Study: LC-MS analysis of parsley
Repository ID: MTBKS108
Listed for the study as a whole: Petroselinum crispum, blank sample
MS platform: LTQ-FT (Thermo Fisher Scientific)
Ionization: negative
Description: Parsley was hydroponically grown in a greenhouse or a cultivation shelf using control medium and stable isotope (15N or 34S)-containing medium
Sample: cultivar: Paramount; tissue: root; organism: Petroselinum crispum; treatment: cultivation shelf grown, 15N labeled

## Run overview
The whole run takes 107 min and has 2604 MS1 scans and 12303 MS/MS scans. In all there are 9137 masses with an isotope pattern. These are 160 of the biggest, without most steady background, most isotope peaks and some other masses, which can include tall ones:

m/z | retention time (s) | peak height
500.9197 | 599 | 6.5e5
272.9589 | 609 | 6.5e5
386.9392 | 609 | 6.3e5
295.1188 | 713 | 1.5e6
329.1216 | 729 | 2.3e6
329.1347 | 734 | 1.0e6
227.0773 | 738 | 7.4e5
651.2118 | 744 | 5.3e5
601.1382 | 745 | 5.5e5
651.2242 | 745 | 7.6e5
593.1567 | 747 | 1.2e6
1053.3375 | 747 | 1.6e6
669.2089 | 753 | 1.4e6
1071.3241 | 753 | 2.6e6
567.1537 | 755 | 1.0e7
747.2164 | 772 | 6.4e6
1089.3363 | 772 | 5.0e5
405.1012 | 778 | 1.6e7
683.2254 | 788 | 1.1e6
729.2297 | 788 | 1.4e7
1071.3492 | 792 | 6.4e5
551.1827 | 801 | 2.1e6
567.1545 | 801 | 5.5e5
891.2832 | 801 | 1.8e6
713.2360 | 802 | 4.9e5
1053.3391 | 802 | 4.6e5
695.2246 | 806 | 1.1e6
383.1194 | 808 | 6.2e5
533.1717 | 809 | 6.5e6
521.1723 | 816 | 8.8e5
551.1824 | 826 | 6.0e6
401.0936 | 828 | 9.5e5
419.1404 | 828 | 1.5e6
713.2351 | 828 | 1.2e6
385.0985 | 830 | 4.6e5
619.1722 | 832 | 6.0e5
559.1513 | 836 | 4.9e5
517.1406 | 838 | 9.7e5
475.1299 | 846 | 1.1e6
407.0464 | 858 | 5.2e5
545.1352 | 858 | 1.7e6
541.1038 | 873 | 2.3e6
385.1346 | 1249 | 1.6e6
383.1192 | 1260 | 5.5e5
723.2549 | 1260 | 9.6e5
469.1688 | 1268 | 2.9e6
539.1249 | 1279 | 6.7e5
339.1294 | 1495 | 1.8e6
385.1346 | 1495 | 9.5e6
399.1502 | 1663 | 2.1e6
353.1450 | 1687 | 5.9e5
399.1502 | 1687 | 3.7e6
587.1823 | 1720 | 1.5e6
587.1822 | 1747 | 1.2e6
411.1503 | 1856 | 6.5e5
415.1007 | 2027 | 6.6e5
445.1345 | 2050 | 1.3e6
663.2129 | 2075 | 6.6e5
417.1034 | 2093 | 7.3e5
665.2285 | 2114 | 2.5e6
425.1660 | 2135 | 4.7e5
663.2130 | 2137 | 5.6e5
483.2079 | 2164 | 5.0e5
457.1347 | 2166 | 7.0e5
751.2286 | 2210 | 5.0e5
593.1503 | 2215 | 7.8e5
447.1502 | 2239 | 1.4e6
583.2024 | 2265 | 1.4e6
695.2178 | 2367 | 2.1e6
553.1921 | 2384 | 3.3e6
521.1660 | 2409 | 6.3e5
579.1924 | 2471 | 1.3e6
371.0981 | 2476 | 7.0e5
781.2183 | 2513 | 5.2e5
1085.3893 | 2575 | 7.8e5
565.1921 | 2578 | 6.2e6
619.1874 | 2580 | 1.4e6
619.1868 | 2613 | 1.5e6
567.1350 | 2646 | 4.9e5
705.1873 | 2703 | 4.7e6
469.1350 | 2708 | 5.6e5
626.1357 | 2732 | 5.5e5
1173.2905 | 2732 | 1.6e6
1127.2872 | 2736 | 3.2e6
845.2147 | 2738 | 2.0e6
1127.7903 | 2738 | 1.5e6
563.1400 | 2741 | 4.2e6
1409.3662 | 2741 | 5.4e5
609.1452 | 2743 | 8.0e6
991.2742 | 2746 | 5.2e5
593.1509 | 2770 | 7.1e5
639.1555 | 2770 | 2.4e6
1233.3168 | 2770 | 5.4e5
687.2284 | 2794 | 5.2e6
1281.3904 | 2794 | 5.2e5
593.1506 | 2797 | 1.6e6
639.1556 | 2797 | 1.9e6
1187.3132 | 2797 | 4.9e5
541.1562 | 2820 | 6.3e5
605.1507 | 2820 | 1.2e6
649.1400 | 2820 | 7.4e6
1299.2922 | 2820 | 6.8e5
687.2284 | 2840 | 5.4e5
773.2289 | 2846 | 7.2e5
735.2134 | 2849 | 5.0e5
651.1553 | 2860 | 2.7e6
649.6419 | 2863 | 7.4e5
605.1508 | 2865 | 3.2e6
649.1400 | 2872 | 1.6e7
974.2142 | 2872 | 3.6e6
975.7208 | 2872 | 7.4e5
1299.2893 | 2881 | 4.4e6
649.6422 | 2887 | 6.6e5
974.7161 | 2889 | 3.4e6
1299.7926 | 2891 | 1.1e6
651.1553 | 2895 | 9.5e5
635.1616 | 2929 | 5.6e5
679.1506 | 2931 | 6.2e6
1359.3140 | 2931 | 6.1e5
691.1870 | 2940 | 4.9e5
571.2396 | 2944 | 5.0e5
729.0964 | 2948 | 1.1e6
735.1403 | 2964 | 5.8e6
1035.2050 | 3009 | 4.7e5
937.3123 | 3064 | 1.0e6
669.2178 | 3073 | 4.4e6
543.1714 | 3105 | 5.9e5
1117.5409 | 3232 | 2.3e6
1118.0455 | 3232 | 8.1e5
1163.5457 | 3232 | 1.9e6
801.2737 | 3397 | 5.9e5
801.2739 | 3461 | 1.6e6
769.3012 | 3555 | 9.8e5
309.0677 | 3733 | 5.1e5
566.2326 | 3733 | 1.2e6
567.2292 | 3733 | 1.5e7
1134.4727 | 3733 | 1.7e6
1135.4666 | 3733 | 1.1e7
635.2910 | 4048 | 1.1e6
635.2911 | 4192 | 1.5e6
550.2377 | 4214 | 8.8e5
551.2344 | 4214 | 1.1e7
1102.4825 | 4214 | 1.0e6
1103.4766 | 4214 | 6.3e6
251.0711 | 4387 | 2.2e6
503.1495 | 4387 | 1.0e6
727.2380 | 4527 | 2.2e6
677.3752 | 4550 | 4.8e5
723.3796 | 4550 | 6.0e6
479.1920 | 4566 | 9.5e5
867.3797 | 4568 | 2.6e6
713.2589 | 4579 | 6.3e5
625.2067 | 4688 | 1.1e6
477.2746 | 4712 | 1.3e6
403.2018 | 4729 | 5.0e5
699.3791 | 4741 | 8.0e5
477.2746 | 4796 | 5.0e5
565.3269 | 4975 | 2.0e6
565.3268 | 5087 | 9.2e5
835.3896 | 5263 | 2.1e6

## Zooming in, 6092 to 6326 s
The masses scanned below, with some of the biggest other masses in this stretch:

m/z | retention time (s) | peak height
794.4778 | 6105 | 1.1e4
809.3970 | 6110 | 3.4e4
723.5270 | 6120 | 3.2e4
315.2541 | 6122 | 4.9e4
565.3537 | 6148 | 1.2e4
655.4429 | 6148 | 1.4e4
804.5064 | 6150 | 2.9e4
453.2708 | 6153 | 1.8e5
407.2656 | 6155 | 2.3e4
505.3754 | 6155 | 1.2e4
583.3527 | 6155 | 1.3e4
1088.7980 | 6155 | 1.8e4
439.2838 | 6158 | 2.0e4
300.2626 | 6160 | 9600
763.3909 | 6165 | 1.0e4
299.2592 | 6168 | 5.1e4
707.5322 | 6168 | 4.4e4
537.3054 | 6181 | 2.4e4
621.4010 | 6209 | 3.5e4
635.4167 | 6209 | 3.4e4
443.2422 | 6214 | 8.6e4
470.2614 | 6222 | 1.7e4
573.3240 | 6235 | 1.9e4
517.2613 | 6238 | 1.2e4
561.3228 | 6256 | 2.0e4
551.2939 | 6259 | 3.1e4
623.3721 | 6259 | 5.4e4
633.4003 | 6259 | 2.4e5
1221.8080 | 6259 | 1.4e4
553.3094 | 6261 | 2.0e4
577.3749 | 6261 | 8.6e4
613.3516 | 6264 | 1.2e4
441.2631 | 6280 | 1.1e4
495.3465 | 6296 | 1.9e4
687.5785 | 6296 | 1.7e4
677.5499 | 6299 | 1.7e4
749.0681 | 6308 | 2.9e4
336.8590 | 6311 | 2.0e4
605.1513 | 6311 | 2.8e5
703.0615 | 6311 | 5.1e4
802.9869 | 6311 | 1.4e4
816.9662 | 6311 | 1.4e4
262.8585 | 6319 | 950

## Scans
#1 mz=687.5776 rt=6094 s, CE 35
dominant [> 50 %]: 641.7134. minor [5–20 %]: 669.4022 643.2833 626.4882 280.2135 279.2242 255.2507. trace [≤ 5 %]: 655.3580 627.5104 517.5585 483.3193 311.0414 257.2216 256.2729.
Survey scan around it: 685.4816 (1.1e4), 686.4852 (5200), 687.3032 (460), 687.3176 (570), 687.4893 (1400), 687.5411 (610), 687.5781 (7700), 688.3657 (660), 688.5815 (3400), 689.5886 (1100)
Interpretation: Likely inorganic or metal-containing ion. A better scan would help confirm this.

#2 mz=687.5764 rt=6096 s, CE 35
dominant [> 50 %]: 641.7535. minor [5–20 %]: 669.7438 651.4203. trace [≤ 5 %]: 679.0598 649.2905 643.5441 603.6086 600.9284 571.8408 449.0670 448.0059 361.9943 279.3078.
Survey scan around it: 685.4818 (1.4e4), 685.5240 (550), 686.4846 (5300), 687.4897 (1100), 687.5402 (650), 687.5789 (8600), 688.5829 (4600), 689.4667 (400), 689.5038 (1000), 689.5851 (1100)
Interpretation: Likely inorganic or metal-containing ion. A better scan would help confirm this.

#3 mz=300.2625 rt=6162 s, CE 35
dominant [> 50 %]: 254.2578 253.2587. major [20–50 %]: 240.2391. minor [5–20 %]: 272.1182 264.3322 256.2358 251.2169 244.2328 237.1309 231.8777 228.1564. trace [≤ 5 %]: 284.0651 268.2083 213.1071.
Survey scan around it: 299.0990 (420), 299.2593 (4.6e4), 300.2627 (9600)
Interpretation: Best ion formula, uncertain: C18H35O3-. The selected precursor is its M+1 isotope peak.

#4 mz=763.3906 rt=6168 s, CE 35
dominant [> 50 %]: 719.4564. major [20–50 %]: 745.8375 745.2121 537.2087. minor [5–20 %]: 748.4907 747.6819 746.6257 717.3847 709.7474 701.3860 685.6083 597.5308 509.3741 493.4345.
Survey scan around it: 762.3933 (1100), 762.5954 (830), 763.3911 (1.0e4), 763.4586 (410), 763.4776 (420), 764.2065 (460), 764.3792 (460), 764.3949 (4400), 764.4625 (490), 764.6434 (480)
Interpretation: Best ion formula, uncertain: C40H59O14-. Some main peaks are unassigned, so the spectrum may be mixed.

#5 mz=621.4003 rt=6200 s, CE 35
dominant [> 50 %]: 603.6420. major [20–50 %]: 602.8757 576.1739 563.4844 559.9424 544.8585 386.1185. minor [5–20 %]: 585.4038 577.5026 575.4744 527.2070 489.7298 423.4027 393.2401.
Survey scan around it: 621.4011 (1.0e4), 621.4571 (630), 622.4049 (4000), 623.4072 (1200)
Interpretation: Best ion formula, uncertain: C35H57O9-. Some main peaks are unassigned, so the spectrum may be mixed.

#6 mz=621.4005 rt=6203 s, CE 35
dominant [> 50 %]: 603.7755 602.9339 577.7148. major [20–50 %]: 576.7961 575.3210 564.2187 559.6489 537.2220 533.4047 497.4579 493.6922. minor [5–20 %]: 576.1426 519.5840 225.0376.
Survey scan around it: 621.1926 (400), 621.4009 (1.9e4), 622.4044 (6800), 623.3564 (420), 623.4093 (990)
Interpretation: Best ion formula, uncertain: C35H57O9-. Some main peaks are unassigned, so the spectrum may be mixed.

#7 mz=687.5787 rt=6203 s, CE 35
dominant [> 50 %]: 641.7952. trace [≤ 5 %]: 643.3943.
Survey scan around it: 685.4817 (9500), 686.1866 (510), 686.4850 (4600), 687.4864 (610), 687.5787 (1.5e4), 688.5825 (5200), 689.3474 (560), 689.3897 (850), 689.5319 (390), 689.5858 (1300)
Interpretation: Likely inorganic or metal-containing ion. A better scan would help confirm this.

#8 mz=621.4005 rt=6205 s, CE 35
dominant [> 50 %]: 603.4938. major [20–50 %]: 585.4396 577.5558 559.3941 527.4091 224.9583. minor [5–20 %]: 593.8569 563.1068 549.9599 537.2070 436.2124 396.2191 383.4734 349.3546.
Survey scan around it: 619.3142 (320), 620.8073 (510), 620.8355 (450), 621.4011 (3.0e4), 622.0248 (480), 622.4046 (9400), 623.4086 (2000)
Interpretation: Best ion formula, uncertain: C35H57O9-. Some main peaks are unassigned, so the spectrum may be mixed.

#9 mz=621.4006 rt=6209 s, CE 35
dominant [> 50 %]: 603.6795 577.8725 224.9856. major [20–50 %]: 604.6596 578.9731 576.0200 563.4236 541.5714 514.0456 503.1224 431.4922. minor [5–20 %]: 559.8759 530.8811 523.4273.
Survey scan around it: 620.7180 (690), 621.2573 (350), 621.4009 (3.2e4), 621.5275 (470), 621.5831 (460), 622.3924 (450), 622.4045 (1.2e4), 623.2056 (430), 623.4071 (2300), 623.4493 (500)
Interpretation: Best ion formula, uncertain: C35H57O9-. Some main peaks are unassigned, so the spectrum may be mixed.

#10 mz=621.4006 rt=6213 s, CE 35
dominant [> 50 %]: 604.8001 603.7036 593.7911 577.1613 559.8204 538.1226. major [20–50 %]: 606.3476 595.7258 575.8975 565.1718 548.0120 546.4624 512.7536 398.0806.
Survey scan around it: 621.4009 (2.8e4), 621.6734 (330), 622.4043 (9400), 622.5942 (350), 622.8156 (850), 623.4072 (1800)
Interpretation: Best ion formula, uncertain: C35H57O9-. Some main peaks are unassigned, so the spectrum may be mixed.

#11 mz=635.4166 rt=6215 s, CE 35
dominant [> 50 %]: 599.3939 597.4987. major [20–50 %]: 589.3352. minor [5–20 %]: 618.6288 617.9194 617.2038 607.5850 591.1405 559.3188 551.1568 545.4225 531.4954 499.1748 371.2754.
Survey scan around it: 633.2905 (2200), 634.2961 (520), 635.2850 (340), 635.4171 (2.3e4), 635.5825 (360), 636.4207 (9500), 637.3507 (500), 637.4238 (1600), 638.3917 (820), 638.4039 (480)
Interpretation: Best ion formula, uncertain: C36H59O9-. Some main peaks are unassigned, so the spectrum may be mixed.

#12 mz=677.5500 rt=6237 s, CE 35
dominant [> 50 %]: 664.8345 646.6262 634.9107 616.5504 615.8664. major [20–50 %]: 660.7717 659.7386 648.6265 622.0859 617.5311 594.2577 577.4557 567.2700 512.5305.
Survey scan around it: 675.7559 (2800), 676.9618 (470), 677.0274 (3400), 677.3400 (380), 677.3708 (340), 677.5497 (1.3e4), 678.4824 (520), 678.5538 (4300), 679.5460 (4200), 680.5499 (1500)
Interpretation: Likely inorganic or metal-containing ion.

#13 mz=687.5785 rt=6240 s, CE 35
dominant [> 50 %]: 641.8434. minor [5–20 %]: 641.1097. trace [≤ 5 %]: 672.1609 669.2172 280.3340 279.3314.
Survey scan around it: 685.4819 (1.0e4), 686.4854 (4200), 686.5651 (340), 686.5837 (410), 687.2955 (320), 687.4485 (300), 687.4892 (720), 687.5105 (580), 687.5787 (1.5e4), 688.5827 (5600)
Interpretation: Likely inorganic or metal-containing ion. A better scan would help confirm this.

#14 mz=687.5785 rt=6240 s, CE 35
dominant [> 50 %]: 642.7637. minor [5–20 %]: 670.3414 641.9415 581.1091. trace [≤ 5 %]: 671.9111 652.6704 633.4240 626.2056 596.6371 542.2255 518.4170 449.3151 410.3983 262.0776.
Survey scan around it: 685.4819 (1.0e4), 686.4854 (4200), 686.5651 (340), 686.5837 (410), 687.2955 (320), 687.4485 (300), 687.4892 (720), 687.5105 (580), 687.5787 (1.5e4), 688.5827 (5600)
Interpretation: Likely inorganic or metal-containing ion. A better scan would help confirm this.

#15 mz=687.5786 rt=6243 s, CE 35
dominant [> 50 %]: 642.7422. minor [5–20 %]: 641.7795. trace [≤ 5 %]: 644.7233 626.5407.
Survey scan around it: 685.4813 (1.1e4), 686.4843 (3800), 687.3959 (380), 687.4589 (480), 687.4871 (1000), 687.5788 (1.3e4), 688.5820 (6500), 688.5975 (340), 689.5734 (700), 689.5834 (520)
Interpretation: Likely inorganic or metal-containing ion.

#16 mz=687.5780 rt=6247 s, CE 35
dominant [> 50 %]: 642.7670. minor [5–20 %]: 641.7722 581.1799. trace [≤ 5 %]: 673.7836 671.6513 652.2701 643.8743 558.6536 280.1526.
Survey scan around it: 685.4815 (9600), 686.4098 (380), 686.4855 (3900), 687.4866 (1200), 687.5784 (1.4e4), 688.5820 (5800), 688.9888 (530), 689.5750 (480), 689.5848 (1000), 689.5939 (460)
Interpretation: Likely inorganic or metal-containing ion.

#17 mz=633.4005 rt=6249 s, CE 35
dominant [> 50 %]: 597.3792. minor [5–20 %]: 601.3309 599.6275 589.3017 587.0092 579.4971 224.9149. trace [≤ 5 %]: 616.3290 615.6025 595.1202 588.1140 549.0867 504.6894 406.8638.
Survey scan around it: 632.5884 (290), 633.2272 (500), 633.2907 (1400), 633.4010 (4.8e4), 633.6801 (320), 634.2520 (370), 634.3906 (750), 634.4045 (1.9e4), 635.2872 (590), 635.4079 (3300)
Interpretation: Best ion formula, uncertain: C36H57O9-.
Fragment ions: m/z 597.3792 C36H53O7- (2 H2O lost)

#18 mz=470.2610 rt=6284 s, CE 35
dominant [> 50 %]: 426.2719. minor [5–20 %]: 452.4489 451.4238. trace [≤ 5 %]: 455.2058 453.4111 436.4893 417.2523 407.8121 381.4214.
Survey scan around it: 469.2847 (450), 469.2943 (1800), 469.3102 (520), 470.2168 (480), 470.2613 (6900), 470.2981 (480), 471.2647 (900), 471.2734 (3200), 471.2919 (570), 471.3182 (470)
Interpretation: Candidate ion formulas, none certain: C20H40NO11- 0.27. Neutral losses: CO2 to 426.2719.

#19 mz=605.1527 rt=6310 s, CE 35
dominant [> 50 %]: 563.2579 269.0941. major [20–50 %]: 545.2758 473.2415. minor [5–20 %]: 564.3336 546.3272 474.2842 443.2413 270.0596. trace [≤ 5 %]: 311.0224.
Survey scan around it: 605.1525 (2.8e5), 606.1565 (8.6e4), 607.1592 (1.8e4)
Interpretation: Best ion formula, uncertain: C28H29O15-. A better scan would help confirm this. Some main peaks are unassigned, so the spectrum may be mixed.

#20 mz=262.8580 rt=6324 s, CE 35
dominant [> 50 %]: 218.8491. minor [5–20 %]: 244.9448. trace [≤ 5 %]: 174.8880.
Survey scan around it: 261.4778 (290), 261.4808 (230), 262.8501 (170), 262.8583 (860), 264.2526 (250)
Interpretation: Likely inorganic or metal-containing ion.

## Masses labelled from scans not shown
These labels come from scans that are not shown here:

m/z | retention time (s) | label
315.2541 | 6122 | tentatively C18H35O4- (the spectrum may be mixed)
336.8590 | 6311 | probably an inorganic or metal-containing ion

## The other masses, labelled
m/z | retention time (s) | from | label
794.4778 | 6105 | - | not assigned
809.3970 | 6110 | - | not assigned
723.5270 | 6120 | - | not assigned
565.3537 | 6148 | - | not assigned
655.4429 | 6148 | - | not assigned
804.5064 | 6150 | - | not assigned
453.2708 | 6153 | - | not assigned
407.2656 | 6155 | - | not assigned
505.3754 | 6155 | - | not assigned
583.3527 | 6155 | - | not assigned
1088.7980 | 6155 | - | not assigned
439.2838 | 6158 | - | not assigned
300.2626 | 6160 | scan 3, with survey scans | probably an isotope peak of 299.2592
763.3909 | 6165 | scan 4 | tentatively C40H59O14- (the spectrum may be mixed)
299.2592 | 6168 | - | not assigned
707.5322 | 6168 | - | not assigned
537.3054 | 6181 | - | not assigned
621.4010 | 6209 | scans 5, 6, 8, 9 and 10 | tentatively C35H57O9- (the spectrum may be mixed)
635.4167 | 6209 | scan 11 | tentatively C36H59O9- (the spectrum may be mixed)
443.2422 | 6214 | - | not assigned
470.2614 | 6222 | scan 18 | not assigned
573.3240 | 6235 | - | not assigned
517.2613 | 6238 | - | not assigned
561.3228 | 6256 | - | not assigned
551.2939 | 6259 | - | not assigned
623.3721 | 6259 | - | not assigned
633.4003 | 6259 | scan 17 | tentatively C36H57O9-
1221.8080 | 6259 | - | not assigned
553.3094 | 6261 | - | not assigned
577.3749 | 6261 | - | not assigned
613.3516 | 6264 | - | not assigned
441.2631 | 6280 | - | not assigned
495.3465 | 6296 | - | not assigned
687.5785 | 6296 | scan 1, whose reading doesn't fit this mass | not assigned
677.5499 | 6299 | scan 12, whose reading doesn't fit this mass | not assigned
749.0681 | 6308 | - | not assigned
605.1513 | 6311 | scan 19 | tentatively C28H29O15- (the spectrum may be mixed)
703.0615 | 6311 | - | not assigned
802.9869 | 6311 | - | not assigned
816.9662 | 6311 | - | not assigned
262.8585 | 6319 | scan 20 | probably an inorganic or metal-containing ion